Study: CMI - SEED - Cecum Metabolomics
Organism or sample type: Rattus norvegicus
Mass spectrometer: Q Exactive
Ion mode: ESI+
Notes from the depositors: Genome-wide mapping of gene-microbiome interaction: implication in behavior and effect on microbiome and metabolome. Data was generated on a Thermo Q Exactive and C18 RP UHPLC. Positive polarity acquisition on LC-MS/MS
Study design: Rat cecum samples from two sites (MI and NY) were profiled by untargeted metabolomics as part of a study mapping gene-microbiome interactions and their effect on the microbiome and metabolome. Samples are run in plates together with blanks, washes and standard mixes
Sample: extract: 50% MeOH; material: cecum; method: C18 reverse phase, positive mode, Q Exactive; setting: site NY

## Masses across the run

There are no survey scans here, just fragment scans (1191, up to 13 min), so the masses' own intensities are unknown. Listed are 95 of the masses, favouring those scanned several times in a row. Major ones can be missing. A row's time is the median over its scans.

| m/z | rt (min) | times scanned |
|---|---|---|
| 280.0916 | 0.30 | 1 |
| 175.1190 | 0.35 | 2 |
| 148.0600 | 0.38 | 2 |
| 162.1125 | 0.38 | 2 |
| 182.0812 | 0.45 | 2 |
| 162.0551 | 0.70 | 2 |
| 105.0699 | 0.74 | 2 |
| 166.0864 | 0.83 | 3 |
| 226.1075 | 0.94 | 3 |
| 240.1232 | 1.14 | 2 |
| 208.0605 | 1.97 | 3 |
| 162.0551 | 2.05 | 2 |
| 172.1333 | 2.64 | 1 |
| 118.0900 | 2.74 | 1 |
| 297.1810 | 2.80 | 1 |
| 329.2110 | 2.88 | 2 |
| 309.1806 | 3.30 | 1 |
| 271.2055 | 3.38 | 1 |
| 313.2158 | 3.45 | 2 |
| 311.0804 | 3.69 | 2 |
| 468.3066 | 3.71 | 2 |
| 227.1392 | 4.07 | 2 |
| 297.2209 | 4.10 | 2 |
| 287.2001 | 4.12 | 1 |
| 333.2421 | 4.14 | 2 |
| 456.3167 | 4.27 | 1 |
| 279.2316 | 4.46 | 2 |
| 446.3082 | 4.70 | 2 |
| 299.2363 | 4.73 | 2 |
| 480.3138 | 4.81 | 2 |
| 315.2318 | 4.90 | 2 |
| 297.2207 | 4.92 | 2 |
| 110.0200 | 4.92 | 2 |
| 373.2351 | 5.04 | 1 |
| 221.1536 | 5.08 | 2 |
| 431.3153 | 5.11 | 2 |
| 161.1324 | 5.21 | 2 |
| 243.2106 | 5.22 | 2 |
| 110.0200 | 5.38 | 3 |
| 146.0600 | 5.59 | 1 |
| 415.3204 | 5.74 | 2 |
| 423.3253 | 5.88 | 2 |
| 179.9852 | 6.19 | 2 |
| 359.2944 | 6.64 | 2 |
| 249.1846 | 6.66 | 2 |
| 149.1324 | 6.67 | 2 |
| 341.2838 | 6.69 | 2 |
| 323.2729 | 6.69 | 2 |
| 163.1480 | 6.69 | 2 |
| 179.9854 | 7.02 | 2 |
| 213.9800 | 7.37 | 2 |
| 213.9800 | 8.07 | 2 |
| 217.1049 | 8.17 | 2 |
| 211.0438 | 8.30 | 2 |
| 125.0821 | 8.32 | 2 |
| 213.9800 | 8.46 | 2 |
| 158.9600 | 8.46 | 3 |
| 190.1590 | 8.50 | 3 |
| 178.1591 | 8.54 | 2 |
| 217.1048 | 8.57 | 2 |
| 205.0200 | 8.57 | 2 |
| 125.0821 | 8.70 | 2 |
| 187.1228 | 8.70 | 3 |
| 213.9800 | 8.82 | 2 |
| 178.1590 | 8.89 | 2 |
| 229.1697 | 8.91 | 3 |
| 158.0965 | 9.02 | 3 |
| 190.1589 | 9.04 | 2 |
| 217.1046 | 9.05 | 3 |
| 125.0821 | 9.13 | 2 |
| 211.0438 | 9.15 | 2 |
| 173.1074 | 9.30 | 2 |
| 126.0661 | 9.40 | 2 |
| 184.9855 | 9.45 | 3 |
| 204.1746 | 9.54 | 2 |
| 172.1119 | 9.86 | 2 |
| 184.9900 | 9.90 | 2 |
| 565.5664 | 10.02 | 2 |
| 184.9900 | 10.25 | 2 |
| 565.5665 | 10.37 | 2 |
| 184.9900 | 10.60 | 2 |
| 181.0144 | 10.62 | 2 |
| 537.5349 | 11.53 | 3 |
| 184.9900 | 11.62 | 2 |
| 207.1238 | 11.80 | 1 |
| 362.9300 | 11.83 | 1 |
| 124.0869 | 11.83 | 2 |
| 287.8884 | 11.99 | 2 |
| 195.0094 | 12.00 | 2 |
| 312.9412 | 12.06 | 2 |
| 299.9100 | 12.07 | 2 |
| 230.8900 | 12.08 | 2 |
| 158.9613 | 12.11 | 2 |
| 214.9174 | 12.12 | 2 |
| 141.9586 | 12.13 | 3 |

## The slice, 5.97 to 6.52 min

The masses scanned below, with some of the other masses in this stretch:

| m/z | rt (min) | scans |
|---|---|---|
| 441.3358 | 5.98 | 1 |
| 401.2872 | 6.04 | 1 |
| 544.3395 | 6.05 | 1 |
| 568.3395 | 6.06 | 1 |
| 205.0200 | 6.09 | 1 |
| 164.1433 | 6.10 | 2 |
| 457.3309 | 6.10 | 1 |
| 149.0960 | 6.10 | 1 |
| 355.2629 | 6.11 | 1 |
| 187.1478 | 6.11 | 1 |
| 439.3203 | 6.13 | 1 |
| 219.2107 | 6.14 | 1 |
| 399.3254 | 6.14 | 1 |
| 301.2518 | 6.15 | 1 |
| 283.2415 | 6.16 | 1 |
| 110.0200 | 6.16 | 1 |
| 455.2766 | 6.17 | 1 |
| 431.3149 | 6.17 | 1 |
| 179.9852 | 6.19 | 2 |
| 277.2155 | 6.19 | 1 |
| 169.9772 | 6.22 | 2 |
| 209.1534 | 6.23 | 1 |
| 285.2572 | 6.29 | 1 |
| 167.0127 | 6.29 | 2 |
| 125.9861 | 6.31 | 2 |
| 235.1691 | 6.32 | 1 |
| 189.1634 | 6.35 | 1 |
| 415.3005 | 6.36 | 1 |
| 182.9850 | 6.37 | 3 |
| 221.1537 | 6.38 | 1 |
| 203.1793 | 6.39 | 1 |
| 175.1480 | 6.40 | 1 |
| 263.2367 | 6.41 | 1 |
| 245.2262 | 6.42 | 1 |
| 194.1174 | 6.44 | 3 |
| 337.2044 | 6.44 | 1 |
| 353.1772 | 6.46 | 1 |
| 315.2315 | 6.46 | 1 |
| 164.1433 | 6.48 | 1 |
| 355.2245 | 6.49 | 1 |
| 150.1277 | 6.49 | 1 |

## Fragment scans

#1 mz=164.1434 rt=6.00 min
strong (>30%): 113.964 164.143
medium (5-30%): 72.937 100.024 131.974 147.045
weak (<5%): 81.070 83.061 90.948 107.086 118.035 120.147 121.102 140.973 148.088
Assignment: Reads as inorganic or metal-containing ion. A better scan would help confirm this. Confidence 0.78.

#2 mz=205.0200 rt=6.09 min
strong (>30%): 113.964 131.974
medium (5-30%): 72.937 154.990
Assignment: Reads as inorganic or metal-containing ion. Confidence 0.80.

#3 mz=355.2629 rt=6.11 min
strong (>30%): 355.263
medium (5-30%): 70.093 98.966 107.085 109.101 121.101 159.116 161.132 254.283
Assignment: Best ion formula, uncertain: C24H35O2+. Confidence 0.85.
Chance of each structure:
- CCOC(=O)C=C(C)C=C1C=C(C)C(=CC2=C(C)CCCC2(C)C)CC1 as [M+H]+: 16%
- Anagestone acetate, CC(=O)OC1(C(C)=O)CCC2C3CC(C)C4=CCCCC4(C)C3CCC21C as [M+H-H2O]+: 8%
- CC1CCC2(C)C(=CCC3C2CCC2(C)C(C4=CC(=O)OC4)CCC32)C1 as [M+H]+: 5%
- CC(C)=CCCC(C)=CCCC(C)=CCC1=CCC(c2ccoc2)OC1 as [M+H]+: 3%
- none of these: 68%
Annotated peaks:
- 355.263: C24H35O2+ (precursor)
- 161.132: C12H17+
- 159.116: C12H15+
- 121.101: C9H13+
- 109.101: C8H13+
- 107.085: C8H11+

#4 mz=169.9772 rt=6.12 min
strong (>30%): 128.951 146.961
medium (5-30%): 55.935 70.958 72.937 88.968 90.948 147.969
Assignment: Reads as inorganic or metal-containing ion. Confidence 0.80.

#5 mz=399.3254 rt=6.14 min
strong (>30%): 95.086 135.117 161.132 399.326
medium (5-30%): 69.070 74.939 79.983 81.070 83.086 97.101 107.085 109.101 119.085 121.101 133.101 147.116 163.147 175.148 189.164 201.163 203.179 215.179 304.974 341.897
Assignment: Likely formula C27H46O4 ([M+H-2H2O]+, ion C27H43O2+). Confidence 0.70. Likely class: Steroids and steroid derivatives.
Chance of each structure:
- 3beta,7beta-Dihydroxy-5beta-cholestan-26-oic acid, CC(CCCC(C)C1CCC2C3C(O)CC4CC(O)CCC4(C)C3CCC12C)C(=O)O as [M+H-2H2O]+: 20%
- 3-hydroxy-5-cholestenoic acid, CC(CCCC(C)C1CCC2C3CC=C4CC(O)CCC4(C)C3CCC12C)C(=O)O as [M+H-H2O]+: 20%
- none of these: 60%
Annotated peaks:
- 399.326: C27H43O2+ (precursor)
- 215.179: C16H23+
- 203.179: C15H23+
- 201.163: C15H21+
- 189.164: C14H21+
- 175.148: C13H19+
- 161.132: C12H17+
- 147.116: C11H15+
- 135.117: C10H15+
- 133.101: C10H13+
- 121.101: C9H13+
- 119.085: C9H11+
- 109.101: C8H13+
- 107.085: C8H11+
- 97.101: C7H13+
- 95.086: C7H11+
- 83.086: C6H11+
- 81.070: C6H9+
- 69.070: C5H9+

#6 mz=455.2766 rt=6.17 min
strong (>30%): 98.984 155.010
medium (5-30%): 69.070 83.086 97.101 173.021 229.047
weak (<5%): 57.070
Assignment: Tentatively the lipid LPG O-15:1 (C21H43O8P, [M+H]+). Confidence 0.51.
Annotated peaks:
- 229.047: C6H14O7P+
- 173.021: C3H10O6P+
- 155.010: C3H8O5P+
- 98.984: H4O4P+
- 97.101: C7H13+
- 83.086: C6H11+
- 69.070: C5H9+
- 57.070: C4H9+

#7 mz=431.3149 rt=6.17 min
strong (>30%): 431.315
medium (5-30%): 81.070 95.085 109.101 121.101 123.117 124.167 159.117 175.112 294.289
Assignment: Best ion formula, uncertain: C27H43O4+. Confidence 0.89.
Annotated peaks:
- 431.315: C27H43O4+ (precursor)
- 175.112: C12H15O+
- 159.117: C12H15+
- 123.117: C9H15+
- 121.101: C9H13+
- 109.101: C8H13+
- 95.085: C7H11+
- 81.070: C6H9+

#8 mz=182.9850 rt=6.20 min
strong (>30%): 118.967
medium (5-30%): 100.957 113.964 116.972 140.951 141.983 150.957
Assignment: Reads as inorganic or metal-containing ion. Confidence 0.80.

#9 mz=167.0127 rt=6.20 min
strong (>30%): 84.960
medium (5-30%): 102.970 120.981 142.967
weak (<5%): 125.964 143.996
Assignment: Reads as inorganic or metal-containing ion. Confidence 0.80.

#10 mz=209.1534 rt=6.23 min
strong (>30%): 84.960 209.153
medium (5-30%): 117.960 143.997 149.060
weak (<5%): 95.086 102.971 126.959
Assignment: Reads as inorganic or metal-containing ion. A better scan would help confirm this. Confidence 0.78.

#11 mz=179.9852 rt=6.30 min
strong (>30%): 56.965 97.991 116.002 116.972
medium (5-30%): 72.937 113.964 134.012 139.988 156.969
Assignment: Reads as inorganic or metal-containing ion. Confidence 0.80.

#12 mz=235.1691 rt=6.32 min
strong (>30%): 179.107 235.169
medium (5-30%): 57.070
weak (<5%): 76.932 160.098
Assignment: Likely formula C15H22O2 ([M+H]+, ion C15H23O2+). Confidence 0.88.
Chance of each structure for C15H22O2 [M+H]+:
- 3,5-Ditert-butyl-4-hydroxybenzaldehyde, CC(C)(C)c1cc(C=O)cc(C(C)(C)C)c1O: 32%
- butan-2-yl 4-tert-butylbenzoate, CCC(C)OC(=O)c1ccc(C(C)(C)C)cc1: 6%
- 3,5-Di-tert-butylsalicylaldehyde, CC(C)(C)c1cc(C=O)c(O)c(C(C)(C)C)c1: 6%
- none of these: 56%
Annotated peaks:
- 235.169: C15H23O2+ (precursor)
- 179.107: C11H15O2+ (loss of C4H8)
- 57.070: C4H9+

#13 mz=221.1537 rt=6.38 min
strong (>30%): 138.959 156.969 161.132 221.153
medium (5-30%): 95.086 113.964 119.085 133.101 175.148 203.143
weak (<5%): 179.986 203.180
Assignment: Best ion formula, uncertain: C14H21O2+.

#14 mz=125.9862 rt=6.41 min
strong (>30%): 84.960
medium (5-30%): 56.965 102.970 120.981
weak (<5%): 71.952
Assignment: Probably not a sample metabolite as such: calcium adduct ion, CaC3H4NO2+. Confidence 0.65.

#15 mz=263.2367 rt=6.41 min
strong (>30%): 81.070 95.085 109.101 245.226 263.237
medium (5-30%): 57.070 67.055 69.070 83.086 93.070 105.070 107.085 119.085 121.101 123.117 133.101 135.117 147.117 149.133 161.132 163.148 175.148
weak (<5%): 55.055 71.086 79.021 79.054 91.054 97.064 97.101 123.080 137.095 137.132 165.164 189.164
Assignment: Ion formula C18H31O+; adduct and structure open. Confidence 1.00. Likely class: Fatty Acyls.
Annotated peaks:
- 263.237: C18H31O+ (precursor)
- 245.226: C18H29+ (loss of H2O)
- 189.164: C14H21+ (loss of C4H10O)
- 175.148: C13H19+ (loss of C5H12O)
- 165.164: C12H21+ (loss of C6H10O)
- 163.148: C12H19+
- 161.132: C12H17+
- 149.133: C11H17+
- 147.117: C11H15+
- 137.132: C10H17+
- 137.095: C9H13O+
- 135.117: C10H15+
- 133.101: C10H13+
- 123.117: C9H15+
- 123.080: C8H11O+
- 121.101: C9H13+
- 119.085: C9H11+
- 109.101: C8H13+
- 107.085: C8H11+
- 105.070: C8H9+
- 97.101: C7H13+
- 97.064: C6H9O+
- 95.085: C7H11+
- 93.070: C7H9+
- 91.054: C7H7+
- 83.086: C6H11+
- 81.070: C6H9+
- 79.054: C6H7+
- 71.086: C5H11+
- 69.070: C5H9+
- 67.055: C5H7+
- 57.070: C4H9+
- 55.055: C4H7+

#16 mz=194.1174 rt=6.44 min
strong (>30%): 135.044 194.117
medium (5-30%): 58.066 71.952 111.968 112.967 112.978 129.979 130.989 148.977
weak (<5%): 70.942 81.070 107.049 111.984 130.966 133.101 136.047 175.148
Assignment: Likely formula C11H16NO2 ([M]+, ion C11H16NO2+). Confidence 0.80.
Chance of each structure for C11H16NO2 [M]+:
- (4-carboxyphenyl)methyl-trimethylazanium, C[N+](C)(C)Cc1ccc(C(=O)O)cc1: 48%
- (3-carboxyphenyl)methyl-trimethylazanium, C[N+](C)(C)Cc1cccc(C(=O)O)c1: 3%
- none of these: 49%
Annotated peaks:
- 194.117: C11H16NO2+ (precursor)
- 135.044: C8H7O2+ (loss of C3H9N)
- 133.101: C10H13+ (loss of CH3NO2)
- 107.049: C7H7O+ (loss of C4H9NO)
- 81.070: C6H9+
- 58.066: C3H8N+

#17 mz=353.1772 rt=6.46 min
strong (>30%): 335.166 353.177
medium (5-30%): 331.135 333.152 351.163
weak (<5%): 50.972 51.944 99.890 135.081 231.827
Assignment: Likely formula C20H21FN4O ([M+H]+, ion C20H22FN4O+). A better scan would help confirm this. Confidence 0.72.
Annotated peaks:
- 353.177: C20H22FN4O+ (precursor)
- 335.166: C20H20FN4+ (loss of H2O)
- 135.081: C9H11O+

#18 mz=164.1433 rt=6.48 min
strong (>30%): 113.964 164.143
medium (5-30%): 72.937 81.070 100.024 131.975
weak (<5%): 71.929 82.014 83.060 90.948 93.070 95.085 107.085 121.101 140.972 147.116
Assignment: Reads as inorganic or metal-containing ion. A better scan would help confirm this. Confidence 0.78.

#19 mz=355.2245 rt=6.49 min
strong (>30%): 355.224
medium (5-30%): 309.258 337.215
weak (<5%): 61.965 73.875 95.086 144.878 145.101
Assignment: Best ion formula, uncertain: C21H32NaO3+.

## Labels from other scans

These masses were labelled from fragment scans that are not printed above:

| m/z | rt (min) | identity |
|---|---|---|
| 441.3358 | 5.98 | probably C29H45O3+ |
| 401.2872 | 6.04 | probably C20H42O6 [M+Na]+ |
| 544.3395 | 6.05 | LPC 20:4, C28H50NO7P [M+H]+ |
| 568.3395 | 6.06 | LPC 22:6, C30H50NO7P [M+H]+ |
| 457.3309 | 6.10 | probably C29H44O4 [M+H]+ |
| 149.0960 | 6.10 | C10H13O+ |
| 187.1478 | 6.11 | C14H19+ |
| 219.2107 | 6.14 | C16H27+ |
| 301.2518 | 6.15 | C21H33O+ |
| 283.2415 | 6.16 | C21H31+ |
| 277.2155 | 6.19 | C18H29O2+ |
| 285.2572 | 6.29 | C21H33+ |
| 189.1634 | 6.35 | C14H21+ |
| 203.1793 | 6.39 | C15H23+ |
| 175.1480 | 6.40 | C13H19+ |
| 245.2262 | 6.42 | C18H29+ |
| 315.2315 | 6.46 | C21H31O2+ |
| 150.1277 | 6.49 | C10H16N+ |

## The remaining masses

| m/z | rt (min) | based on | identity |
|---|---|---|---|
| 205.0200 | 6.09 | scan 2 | probably an inorganic or metal-containing ion |
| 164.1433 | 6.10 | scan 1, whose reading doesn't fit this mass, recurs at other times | unlabelled (perhaps background, or a peak's tail) |
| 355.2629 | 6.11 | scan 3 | tentatively C24H35O2+ |
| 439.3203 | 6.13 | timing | probably [M+H-H2O]+ of the molecule that gives 457.3309 (C29H44O4) |
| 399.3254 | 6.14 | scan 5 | probably C27H46O4 [M+H-2H2O]+ |
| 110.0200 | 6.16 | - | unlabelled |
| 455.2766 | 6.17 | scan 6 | tentatively LPG O-15:1, C21H43O8P [M+H]+ |
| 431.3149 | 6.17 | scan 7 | tentatively C27H43O4+ |
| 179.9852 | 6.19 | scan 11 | probably an inorganic or metal-containing ion |
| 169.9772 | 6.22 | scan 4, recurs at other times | probably an inorganic or metal-containing ion (perhaps background, or a peak's tail) |
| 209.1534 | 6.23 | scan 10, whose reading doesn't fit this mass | unlabelled |
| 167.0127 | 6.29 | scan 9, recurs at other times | probably an inorganic or metal-containing ion (perhaps background, or a peak's tail) |
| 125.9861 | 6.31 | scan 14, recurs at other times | probably a calcium adduct ion (perhaps background, or a peak's tail) |
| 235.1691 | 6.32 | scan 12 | probably C15H22O2 [M+H]+ |
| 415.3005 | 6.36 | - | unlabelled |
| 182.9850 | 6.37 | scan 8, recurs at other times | probably an inorganic or metal-containing ion (perhaps background, or a peak's tail) |
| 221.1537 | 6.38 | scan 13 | tentatively C14H21O2+ |
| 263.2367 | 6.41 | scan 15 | C18H31O+ |
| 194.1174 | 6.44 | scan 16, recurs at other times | probably C11H16NO2 [M]+ (perhaps background, or a peak's tail) |
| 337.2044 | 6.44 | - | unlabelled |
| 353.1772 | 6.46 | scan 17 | probably C20H21FN4O [M+H]+ |
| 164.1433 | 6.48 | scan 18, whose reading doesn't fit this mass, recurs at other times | unlabelled (perhaps background, or a peak's tail) |
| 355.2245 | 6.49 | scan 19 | tentatively C21H32NaO3+ |

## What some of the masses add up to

- At 6.10 min, 2 masses probably come from one molecule, C29H44O4: 457.3309 [M+H]+ and 439.3203 [M+H-H2O]+.